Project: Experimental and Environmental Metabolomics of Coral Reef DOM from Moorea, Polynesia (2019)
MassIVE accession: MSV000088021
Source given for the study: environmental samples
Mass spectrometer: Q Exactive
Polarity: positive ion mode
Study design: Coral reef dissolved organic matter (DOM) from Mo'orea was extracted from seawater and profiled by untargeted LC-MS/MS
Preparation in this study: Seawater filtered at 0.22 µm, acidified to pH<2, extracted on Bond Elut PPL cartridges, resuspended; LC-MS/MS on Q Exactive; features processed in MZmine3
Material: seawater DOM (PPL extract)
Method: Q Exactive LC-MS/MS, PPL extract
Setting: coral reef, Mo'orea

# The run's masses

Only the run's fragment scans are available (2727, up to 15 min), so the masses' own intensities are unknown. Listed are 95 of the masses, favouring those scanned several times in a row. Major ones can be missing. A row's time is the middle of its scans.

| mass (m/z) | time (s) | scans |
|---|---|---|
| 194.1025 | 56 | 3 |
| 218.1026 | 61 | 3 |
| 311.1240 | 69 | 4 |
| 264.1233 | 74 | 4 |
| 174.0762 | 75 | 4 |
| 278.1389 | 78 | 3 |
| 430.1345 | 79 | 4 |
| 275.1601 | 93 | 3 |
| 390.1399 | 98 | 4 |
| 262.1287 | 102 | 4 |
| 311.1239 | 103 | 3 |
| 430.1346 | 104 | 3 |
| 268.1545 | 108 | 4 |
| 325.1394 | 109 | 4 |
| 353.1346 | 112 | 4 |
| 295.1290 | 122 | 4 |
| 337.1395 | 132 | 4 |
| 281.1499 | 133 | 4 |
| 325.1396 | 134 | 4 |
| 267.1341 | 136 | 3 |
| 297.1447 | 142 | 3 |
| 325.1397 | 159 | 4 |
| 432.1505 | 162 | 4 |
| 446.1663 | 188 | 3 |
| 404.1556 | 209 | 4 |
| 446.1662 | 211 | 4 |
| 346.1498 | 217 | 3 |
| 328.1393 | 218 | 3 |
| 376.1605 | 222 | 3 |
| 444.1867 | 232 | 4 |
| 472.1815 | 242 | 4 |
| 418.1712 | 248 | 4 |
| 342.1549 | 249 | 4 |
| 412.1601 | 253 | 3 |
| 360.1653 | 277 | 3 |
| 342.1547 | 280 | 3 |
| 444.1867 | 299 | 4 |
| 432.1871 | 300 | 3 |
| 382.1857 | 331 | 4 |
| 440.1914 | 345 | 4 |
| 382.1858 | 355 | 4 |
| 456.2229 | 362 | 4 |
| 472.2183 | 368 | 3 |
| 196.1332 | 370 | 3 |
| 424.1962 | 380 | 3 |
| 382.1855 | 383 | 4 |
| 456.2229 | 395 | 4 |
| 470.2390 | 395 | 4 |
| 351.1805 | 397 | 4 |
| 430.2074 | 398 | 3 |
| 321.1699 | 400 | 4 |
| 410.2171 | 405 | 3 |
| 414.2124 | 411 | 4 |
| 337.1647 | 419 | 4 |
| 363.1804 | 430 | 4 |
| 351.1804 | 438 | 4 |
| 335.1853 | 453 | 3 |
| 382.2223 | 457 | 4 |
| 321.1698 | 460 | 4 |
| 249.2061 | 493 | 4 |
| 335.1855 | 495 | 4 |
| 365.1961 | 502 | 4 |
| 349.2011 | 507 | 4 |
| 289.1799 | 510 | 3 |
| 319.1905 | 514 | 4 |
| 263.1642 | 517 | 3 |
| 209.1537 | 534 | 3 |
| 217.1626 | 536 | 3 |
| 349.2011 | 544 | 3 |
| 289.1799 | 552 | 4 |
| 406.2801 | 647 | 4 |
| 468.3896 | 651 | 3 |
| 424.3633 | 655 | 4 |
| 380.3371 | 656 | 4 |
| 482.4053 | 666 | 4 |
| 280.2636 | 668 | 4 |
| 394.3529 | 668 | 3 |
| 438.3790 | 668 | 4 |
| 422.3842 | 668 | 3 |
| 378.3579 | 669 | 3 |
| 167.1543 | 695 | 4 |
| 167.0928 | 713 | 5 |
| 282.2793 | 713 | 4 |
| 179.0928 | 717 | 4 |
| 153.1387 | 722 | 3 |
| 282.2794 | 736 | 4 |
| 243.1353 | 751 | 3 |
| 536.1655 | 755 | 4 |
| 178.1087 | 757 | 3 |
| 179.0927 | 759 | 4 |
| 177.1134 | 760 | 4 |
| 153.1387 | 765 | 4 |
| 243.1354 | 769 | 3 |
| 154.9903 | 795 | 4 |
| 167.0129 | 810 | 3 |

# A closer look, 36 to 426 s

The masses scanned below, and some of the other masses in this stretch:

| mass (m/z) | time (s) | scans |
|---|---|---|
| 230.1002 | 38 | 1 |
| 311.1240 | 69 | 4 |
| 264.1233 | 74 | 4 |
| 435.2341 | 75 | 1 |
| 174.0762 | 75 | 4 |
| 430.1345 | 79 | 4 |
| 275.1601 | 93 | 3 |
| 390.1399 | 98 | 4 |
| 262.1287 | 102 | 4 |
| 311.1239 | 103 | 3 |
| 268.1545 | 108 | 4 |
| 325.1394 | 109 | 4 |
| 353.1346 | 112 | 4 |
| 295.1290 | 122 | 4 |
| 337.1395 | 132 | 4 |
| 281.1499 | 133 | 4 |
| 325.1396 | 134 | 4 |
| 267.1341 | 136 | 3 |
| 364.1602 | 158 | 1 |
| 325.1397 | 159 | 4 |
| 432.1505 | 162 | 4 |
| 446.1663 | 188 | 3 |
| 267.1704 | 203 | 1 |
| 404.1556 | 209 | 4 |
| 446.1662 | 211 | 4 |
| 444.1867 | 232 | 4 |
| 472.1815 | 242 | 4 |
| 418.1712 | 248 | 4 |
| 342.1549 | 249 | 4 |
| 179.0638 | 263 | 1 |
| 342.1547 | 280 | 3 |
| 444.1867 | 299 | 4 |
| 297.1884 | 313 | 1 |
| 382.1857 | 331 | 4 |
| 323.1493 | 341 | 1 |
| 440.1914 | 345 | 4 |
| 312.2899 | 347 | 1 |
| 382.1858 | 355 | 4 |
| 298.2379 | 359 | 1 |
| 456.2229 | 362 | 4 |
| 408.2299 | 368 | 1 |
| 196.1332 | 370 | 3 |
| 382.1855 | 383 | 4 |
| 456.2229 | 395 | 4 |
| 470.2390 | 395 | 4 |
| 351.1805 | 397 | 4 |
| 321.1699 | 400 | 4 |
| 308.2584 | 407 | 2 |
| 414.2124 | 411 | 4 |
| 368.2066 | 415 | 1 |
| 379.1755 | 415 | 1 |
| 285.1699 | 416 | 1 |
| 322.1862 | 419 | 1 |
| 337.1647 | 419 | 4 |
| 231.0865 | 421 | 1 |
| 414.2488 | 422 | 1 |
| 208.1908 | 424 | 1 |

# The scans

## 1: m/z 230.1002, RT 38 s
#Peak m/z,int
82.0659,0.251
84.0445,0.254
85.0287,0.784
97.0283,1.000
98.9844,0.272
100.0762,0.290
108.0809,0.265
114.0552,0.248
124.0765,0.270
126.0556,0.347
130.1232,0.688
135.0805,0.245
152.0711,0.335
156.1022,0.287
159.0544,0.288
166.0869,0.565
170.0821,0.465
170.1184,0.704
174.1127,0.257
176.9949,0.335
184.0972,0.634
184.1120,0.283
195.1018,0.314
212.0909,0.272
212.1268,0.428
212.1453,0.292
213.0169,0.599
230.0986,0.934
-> Best ion formula, uncertain: C8H17NNaO5+. Another ion of the same compound would help confirm this. Estimated probability 0.78.
Peaks:
  82.0659: C5H8N+
  84.0445: C4H6NO+
  85.0287: C4H5O2+
  97.0283: C5H5O2+
  100.0762: C5H10NO+
  108.0809: C7H10N+
  114.0552: C5H8NO2+
  124.0765: C7H10NO+
  126.0556: C6H8NO2+
  152.0711: C8H10NO2+
  156.1022: C8H14NO2+
  170.0821: C8H12NO3+
  230.0986: precursor

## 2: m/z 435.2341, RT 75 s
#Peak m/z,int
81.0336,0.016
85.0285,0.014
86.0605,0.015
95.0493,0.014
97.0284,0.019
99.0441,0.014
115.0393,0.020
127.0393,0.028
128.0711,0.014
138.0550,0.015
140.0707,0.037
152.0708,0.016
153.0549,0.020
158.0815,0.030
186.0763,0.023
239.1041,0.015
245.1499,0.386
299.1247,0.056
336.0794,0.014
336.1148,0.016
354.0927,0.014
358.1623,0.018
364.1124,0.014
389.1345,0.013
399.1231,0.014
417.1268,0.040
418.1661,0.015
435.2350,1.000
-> Ranked ion formulas (unconfirmed): C19H35N2O9+, score 0.24. Small ions: 158.0815 C7H12NO3+, 153.0549 C8H9O3+, 140.0707 C7H10NO2+, 127.0393 C6H7O3+, 115.0393 C5H7O3+.

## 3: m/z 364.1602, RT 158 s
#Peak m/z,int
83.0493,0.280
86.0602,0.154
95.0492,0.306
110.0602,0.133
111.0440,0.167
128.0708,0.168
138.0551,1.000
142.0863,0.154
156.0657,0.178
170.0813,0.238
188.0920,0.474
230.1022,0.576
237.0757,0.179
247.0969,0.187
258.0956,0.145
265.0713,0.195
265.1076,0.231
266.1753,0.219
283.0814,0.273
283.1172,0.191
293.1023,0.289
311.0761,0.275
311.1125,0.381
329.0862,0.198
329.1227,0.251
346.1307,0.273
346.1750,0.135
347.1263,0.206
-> Best ion formula, uncertain: C15H26NO9+. Estimated probability 0.79.
Peaks:
  83.0493: C5H7O+
  86.0602: C4H8NO+
  95.0492: C6H7O+
  110.0602: C6H8NO+
  111.0440: C6H7O2+
  128.0708: C6H10NO2+
  138.0551: C7H8NO2+
  142.0863: C7H12NO2+
  156.0657: C7H10NO3+
  170.0813: C8H12NO3+
  188.0920: C8H14NO4+
  230.1022: C10H16NO5+
  237.0757: C12H13O5+
  247.0969: C14H15O4+
  265.0713: C13H13O6+
  265.1076: C14H17O5+
  283.0814: C13H15O7+
  283.1172: C14H19O6+
  293.1023: C15H17O6+
  311.1125: C15H19O7+ (2 H2O + NH3 lost)
  329.1227: C15H21O8+ (H2O + NH3 lost)

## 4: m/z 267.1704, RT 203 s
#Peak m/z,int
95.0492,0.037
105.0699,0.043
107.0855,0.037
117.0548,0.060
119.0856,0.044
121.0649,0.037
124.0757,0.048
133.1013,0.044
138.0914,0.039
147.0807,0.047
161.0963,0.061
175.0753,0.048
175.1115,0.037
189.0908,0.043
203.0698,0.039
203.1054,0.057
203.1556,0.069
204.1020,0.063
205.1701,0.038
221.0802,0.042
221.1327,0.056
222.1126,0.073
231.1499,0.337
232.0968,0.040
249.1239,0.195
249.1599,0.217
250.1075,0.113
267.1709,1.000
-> C14H23N2O3+; most likely C14H22N2O3 as [M+H]+. No structure assigned. Estimated probability 0.86.
Peaks:
  95.0492: C6H7O+
  105.0699: C8H9+
  107.0855: C8H11+
  117.0548: C5H9O3+
  119.0856: C9H11+
  121.0649: C8H9O+
  124.0757: C7H10NO+
  133.1013: C10H13+
  138.0914: C8H12NO+
  147.0807: C10H11O+
  161.0963: C11H13O+
  175.0753: C11H11O2+
  175.1115: C12H15O+ (C2H8N2O2 lost)
  189.0908: C12H13O2+
  204.1020: C12H14NO2+
  205.1701: C13H21N2+ (CH2O3 lost)
  222.1126: C12H16NO3+ (C2H7N lost)
  231.1499: C14H19N2O+ (2 H2O lost)
  249.1599: C14H21N2O2+ (H2O lost)
  267.1709: precursor

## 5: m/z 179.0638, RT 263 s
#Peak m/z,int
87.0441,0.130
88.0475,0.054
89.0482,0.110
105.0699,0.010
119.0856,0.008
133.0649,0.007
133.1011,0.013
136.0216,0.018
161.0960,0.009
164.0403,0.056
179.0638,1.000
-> Best ion formula, uncertain: C9H11N2S+. This spectrum alone may not be enough to confirm it.

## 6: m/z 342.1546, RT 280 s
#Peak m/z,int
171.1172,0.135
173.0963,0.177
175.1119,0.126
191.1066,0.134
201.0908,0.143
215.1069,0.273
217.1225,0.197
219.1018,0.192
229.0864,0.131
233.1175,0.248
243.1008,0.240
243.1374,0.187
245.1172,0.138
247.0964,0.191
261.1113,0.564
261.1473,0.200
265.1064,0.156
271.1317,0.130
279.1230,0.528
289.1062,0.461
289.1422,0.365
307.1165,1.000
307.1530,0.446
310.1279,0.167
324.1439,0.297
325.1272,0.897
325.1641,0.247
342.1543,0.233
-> The ion is C16H24NO7+. Estimated probability 1.00.
Peaks:
  171.1172: C13H15+
  173.0963: C12H13O+
  175.1119: C12H15O+
  191.1066: C12H15O2+
  201.0908: C13H13O2+
  215.1069: C14H15O2+
  217.1225: C14H17O2+
  219.1018: C13H15O3+
  229.0864: C14H13O3+
  233.1175: C14H17O3+
  243.1008: C15H15O3+
  245.1172: C15H17O3+
  247.0964: C14H15O4+
  265.1064: C14H17O5+ (C2H7NO2 lost)
  279.1230: C15H19O5+ (CH5NO2 lost)
  310.1279: C15H20NO6+ (CH4O lost)
  324.1439: C16H22NO6+ (H2O lost)
  342.1543: precursor

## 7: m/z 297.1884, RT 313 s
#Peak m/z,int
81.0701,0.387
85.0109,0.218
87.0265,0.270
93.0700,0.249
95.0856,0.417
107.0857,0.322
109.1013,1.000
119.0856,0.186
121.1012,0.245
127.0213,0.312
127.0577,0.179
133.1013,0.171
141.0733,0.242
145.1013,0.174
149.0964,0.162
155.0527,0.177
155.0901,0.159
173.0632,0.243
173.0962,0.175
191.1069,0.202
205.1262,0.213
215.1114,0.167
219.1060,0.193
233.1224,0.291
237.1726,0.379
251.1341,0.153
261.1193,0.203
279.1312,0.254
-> Ranked ion formulas (unconfirmed): C17H29O2S+, score 0.40. Small ions: 149.0964 C10H13O+, 133.1013 C10H13+, 121.1012 C9H13+, 119.0856 C9H11+, 109.1013 C8H13+, 107.0857 C8H11+, 95.0856 C7H11+, 93.0700 C7H9+, 81.0701 C6H9+.

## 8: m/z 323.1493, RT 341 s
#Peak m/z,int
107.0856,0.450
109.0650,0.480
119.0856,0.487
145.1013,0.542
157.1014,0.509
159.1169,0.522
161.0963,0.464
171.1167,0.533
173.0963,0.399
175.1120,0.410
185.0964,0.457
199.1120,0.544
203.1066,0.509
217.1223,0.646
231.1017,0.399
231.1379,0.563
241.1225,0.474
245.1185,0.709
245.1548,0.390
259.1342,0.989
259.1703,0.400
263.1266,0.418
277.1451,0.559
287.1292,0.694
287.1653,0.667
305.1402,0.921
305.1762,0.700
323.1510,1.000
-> C17H23O6+; most likely C17H22O6 as [M+H]+. No structure assigned. Estimated probability 0.90.
Peaks:
  107.0856: C8H11+
  109.0650: C7H9O+
  119.0856: C9H11+
  145.1013: C11H13+
  157.1014: C12H13+
  159.1169: C12H15+
  161.0963: C11H13O+
  171.1167: C13H15+
  173.0963: C12H13O+
  175.1120: C12H15O+
  185.0964: C13H13O+
  199.1120: C14H15O+
  203.1066: C13H15O2+
  217.1223: C14H17O2+
  231.1017: C14H15O3+ (C3H8O3 lost)
  231.1379: C15H19O2+ (C2H4O4 lost)
  241.1225: C16H17O2+
  323.1510: precursor

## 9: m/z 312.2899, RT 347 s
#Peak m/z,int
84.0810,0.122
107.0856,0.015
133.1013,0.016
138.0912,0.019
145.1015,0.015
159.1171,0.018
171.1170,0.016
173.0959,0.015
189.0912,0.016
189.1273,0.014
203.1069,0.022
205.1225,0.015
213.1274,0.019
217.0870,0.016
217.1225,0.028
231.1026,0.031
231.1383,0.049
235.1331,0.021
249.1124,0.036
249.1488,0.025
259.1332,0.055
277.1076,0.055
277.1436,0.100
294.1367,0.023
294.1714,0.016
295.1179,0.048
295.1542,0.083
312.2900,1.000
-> Best ion formula, uncertain: C19H38NO2+.

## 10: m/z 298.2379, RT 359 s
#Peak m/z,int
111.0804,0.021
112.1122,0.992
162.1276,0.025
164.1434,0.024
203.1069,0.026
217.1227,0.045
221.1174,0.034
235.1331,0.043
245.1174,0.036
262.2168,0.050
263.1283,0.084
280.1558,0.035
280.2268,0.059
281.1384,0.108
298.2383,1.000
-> Best ion formula, uncertain: C17H32NO3+. Estimated probability 0.64.
Peaks:
  112.1122: C7H14N+
  262.2168: C17H28NO+ (2 H2O lost)
  280.2268: C17H30NO2+ (H2O lost)
  298.2383: precursor

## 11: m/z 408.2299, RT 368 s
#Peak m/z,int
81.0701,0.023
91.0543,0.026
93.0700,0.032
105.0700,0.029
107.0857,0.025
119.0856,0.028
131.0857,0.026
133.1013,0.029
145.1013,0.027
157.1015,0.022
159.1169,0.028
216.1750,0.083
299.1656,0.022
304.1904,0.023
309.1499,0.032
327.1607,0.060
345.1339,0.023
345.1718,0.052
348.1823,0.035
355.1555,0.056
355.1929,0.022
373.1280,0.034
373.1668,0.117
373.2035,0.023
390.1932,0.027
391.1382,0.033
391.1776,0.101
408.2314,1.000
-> Small ions: 159.1169 C12H15+, 157.1015 C12H13+, 145.1013 C11H13+, 133.1013 C10H13+, 131.0857 C10H11+, 119.0856 C9H11+, 107.0857 C8H11+, 105.0700 C8H9+, 93.0700 C7H9+, 91.0543 C7H7+, 81.0701 C6H9+. Commonly read as 91.0543 (benzyl or tropylium), though other structures fit.

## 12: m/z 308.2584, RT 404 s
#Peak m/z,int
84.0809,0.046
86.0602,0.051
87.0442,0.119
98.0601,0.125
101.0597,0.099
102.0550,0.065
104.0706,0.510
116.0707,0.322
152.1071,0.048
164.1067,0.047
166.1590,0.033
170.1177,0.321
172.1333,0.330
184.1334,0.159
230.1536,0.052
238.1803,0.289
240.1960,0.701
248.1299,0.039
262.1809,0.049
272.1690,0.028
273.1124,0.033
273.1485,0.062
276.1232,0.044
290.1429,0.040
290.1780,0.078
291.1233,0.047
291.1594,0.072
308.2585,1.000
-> Best ion formula, uncertain: C19H34NO2+. Estimated probability 0.80.
Peaks:
  84.0809: C5H10N+
  86.0602: C4H8NO+
  87.0442: C4H7O2+
  98.0601: C5H8NO+
  101.0597: C5H9O2+
  102.0550: C4H8NO2+
  104.0706: C4H10NO2+
  116.0707: C5H10NO2+
  152.1071: C9H14NO+
  164.1067: C10H14NO+
  166.1590: C11H20N+
  170.1177: C9H16NO2+
  172.1333: C9H18NO2+
  184.1334: C10H18NO2+
  238.1803: C14H24NO2+ (C5H10 lost)
  240.1960: C14H26NO2+ (C5H8 lost)
  308.2585: precursor

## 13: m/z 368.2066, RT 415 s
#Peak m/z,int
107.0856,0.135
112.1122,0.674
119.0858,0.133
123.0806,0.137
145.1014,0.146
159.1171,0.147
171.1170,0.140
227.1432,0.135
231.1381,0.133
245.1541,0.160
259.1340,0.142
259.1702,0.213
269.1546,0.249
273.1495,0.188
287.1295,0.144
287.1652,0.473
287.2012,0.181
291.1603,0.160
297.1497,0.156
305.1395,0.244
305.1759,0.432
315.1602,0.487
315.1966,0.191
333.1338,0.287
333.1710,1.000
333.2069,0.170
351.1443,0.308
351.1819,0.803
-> The ion is C19H30NO6+. Estimated probability 1.00.
Peaks:
  107.0856: C8H11+
  119.0858: C9H11+
  123.0806: C8H11O+
  145.1014: C11H13+
  159.1171: C12H15+
  171.1170: C13H15+
  227.1432: C16H19O+
  231.1381: C15H19O2+
  245.1541: C16H21O2+
  259.1340: C16H19O3+
  259.1702: C17H23O2+
  269.1546: C18H21O2+
  273.1495: C17H21O3+
  287.1652: C18H23O3+
  297.1497: C19H21O3+
  305.1395: C17H21O5+
  305.1759: C18H25O4+ (CH5NO2 lost)
  315.1602: C19H23O4+ (2 H2O + NH3 lost)

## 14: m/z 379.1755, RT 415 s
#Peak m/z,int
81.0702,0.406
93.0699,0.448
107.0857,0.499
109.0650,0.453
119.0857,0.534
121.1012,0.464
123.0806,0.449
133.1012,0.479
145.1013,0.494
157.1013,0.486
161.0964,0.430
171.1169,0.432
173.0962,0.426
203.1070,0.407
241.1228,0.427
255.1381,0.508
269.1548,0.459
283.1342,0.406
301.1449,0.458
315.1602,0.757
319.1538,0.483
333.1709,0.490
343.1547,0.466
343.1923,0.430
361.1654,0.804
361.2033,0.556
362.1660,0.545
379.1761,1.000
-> C20H27O7+; most likely C20H26O7 as [M+H]+. No structure assigned. Estimated probability 0.90.
Peaks:
  81.0702: C6H9+
  93.0699: C7H9+
  107.0857: C8H11+
  109.0650: C7H9O+
  119.0857: C9H11+
  121.1012: C9H13+
  123.0806: C8H11O+
  133.1012: C10H13+
  145.1013: C11H13+
  157.1013: C12H13+
  161.0964: C11H13O+
  171.1169: C13H15+
  173.0962: C12H13O+
  203.1070: C13H15O2+
  241.1228: C16H17O2+
  255.1381: C17H19O2+
  315.1602: C19H23O4+ (CH2O2 + H2O lost)
  319.1538: C18H23O5+ (C2H4O2 lost)
  333.1709: C19H25O5+ (CH2O2 lost)
  343.1547: C20H23O5+ (2 H2O lost)
  361.1654: C20H25O6+ (H2O lost)
  379.1761: precursor
Candidates for C20H26O7 [M+H]+, with the chance of each:
  Chaparrinone, CC1=CC(=O)C(O)C2(C)C1CC1OC(=O)CC3C(C)C(O)C4(O)OCC13C42 (19%)
  CC1COC2C1C13OC4OC(=O)CC45C(C(C)(C)C)CC(OC1=O)C35C2O (9%)
  CC1CC(C)(O)C(=O)C2CC3C(O)C4(C)OC25C(C(=O)OC35CC4C)C1=O (5%)
  CC1=C(C)C(C2(C)CC3OC(=O)CC4C(C)C(O)C5(O)OCC34C25)OC1=O (4%)
  other (63%)

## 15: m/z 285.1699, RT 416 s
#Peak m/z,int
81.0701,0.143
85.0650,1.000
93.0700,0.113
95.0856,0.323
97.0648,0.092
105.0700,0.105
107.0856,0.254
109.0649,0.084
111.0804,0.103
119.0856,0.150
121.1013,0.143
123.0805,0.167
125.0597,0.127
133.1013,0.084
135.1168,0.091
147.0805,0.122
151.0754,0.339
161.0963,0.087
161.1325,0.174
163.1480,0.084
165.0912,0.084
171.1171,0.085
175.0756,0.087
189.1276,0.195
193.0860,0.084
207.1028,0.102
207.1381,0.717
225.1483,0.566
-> C15H25O5+; most likely C15H24O5 as [M+H]+. No structure assigned. Estimated probability 0.85.
Peaks:
  81.0701: C6H9+
  85.0650: C5H9O+
  93.0700: C7H9+
  95.0856: C7H11+
  97.0648: C6H9O+
  105.0700: C8H9+
  107.0856: C8H11+
  109.0649: C7H9O+
  111.0804: C7H11O+
  119.0856: C9H11+
  121.1013: C9H13+
  123.0805: C8H11O+
  125.0597: C7H9O2+
  133.1013: C10H13+
  135.1168: C10H15+
  147.0805: C10H11O+
  151.0754: C9H11O2+
  161.1325: C12H17+
  163.1480: C12H19+
  165.0912: C10H13O2+
  171.1171: C13H15+
  189.1276: C13H17O+
  207.1381: C13H19O2+ (C2H6O3 lost)
  225.1483: C13H21O3+ (C2H4O2 lost)

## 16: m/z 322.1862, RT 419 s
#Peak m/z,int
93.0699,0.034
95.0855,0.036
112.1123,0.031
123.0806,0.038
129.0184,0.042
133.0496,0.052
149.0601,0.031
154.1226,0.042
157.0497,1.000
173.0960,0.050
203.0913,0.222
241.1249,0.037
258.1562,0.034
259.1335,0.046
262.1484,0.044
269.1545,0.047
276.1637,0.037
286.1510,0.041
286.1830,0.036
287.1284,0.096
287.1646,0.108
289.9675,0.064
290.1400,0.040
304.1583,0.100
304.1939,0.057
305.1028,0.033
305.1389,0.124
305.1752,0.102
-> Best ion formula, uncertain: C14H28NO7+. Estimated probability 0.65.
Peaks:
  129.0184: C5H5O4+
  133.0496: C5H9O4+
  154.1226: C9H16NO+
  157.0497: C7H9O4+
  173.0960: C12H13O+
  203.0913: C9H15O5+

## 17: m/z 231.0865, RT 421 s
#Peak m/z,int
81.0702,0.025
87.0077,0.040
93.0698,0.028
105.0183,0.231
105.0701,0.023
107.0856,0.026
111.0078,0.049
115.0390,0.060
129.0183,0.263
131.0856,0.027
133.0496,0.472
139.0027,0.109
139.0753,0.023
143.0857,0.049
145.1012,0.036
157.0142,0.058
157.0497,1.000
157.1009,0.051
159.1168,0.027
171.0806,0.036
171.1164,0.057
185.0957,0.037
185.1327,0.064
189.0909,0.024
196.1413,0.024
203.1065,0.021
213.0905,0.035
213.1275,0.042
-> C10H15O6+; most likely C10H14O6 as [M+H]+. No structure assigned. Estimated probability 0.71.
Peaks:
  87.0077: C3H3O3+
  105.0183: C3H5O4+
  111.0078: C5H3O3+
  115.0390: C5H7O3+
  129.0183: C5H5O4+
  133.0496: C5H9O4+ (C5H6O2 lost)
  157.0142: C6H5O5+ (C4H10O lost)
  157.0497: C7H9O4+ (C3H6O2 lost)

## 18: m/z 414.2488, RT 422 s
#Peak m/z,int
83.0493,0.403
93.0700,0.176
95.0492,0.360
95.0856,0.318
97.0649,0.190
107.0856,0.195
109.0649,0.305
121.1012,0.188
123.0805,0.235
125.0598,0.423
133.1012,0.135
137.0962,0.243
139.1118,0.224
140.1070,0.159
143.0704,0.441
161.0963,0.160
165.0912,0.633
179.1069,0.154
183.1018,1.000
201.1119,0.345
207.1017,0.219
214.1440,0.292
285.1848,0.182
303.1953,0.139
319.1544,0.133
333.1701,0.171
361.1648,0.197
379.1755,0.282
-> C21H36NO7+; most likely C21H35NO7 as [M+H]+. No structure assigned. Estimated probability 0.90.
Peaks:
  83.0493: C5H7O+
  93.0700: C7H9+
  95.0492: C6H7O+
  95.0856: C7H11+
  97.0649: C6H9O+
  107.0856: C8H11+
  109.0649: C7H9O+
  121.1012: C9H13+
  123.0805: C8H11O+
  125.0598: C7H9O2+
  133.1012: C10H13+
  137.0962: C9H13O+
  139.1118: C9H15O+
  140.1070: C8H14NO+
  143.0704: C7H11O3+
  161.0963: C11H13O+
  165.0912: C10H13O2+
  179.1069: C11H15O2+
  183.1018: C10H15O3+
  201.1119: C10H17O4+
  207.1017: C12H15O3+
  214.1440: C11H20NO3+
  285.1848: C19H25O2+
  303.1953: C19H27O3+
  319.1544: C18H23O5+
  333.1701: C19H25O5+

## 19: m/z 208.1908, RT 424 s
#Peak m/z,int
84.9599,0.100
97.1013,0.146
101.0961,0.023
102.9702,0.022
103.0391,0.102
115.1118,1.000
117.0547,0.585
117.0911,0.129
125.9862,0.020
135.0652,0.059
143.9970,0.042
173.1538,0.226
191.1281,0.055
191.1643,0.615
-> C10H26NO3+; most likely C10H22O3 as [M+NH4]+. No structure assigned. Estimated probability 0.79. Likely class: Organooxygen compounds.
Peaks:
  97.1013: C7H13+
  115.1118: C7H15O+
  173.1538: C10H21O2+ (H2O + NH3 lost)
  191.1643: C10H23O3+ (NH3 lost)
Candidates for C10H22O3 [M+NH4]+, with the chance of each:
  1-(1-butoxypropan-2-yloxy)propan-2-ol, CCCCOCC(C)OCC(C)O (17%)
  other (83%)

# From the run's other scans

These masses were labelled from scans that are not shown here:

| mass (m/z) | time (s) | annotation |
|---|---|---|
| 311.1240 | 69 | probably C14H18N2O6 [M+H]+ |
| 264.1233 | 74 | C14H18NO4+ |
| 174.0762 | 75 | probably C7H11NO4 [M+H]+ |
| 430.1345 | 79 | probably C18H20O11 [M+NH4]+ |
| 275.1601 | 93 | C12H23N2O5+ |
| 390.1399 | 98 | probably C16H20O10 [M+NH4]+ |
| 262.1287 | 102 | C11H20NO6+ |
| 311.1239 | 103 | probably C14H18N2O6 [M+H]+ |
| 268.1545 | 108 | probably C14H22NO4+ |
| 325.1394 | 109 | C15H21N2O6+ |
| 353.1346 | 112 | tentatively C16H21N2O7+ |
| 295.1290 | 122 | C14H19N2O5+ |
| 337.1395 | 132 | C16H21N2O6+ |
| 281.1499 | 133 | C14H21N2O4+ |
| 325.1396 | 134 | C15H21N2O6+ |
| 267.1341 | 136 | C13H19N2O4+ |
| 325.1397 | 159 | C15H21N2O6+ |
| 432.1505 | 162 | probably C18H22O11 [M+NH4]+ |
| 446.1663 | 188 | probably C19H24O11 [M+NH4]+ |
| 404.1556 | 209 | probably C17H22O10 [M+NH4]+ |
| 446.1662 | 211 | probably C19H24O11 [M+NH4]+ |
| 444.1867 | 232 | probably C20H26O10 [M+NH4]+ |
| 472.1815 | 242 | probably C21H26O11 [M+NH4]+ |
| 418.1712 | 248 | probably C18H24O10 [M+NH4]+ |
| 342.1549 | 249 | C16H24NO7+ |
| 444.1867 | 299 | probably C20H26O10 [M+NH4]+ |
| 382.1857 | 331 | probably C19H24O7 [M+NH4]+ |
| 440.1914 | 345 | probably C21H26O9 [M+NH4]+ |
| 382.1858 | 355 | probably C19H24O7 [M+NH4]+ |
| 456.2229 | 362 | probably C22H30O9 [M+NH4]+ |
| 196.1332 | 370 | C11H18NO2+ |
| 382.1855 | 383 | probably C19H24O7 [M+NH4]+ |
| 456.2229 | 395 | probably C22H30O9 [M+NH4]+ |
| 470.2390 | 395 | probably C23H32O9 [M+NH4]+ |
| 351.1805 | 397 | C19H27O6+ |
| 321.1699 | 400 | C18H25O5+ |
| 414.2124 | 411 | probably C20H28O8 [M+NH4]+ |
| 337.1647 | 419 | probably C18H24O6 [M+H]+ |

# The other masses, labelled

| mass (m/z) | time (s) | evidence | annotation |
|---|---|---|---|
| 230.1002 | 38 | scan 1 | tentatively C8H17NNaO5+ |
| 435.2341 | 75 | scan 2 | unknown |
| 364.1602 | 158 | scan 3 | tentatively C15H26NO9+ |
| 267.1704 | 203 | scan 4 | probably C14H22N2O3 [M+H]+ |
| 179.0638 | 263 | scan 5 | tentatively C9H11N2S+ |
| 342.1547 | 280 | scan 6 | C16H24NO7+ |
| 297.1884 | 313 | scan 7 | unknown |
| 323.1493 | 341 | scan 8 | probably C17H22O6 [M+H]+ |
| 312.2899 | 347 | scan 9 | tentatively C19H38NO2+ |
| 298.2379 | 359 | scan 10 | tentatively C17H32NO3+ |
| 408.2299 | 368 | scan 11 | unknown |
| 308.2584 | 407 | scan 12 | tentatively C19H34NO2+ |
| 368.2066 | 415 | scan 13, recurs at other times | C19H30NO6+ (perhaps background, or a peak's tail) |
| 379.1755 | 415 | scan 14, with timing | probably [M+H-H2O]+ of the molecule that gives 414.2124 (C20H28O8) |
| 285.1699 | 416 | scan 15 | probably C15H24O5 [M+H]+ |
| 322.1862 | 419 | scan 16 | tentatively C14H28NO7+ |
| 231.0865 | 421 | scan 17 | probably C10H14O6 [M+H]+ |
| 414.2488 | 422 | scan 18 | probably C21H35NO7 [M+H]+ |
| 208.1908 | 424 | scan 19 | probably C10H22O3 [M+NH4]+ |

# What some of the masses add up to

- At 411 s, 2 masses probably come from one molecule, C20H28O8: 414.2124 [M+NH4]+ and 379.1755 [M+H-H2O]+.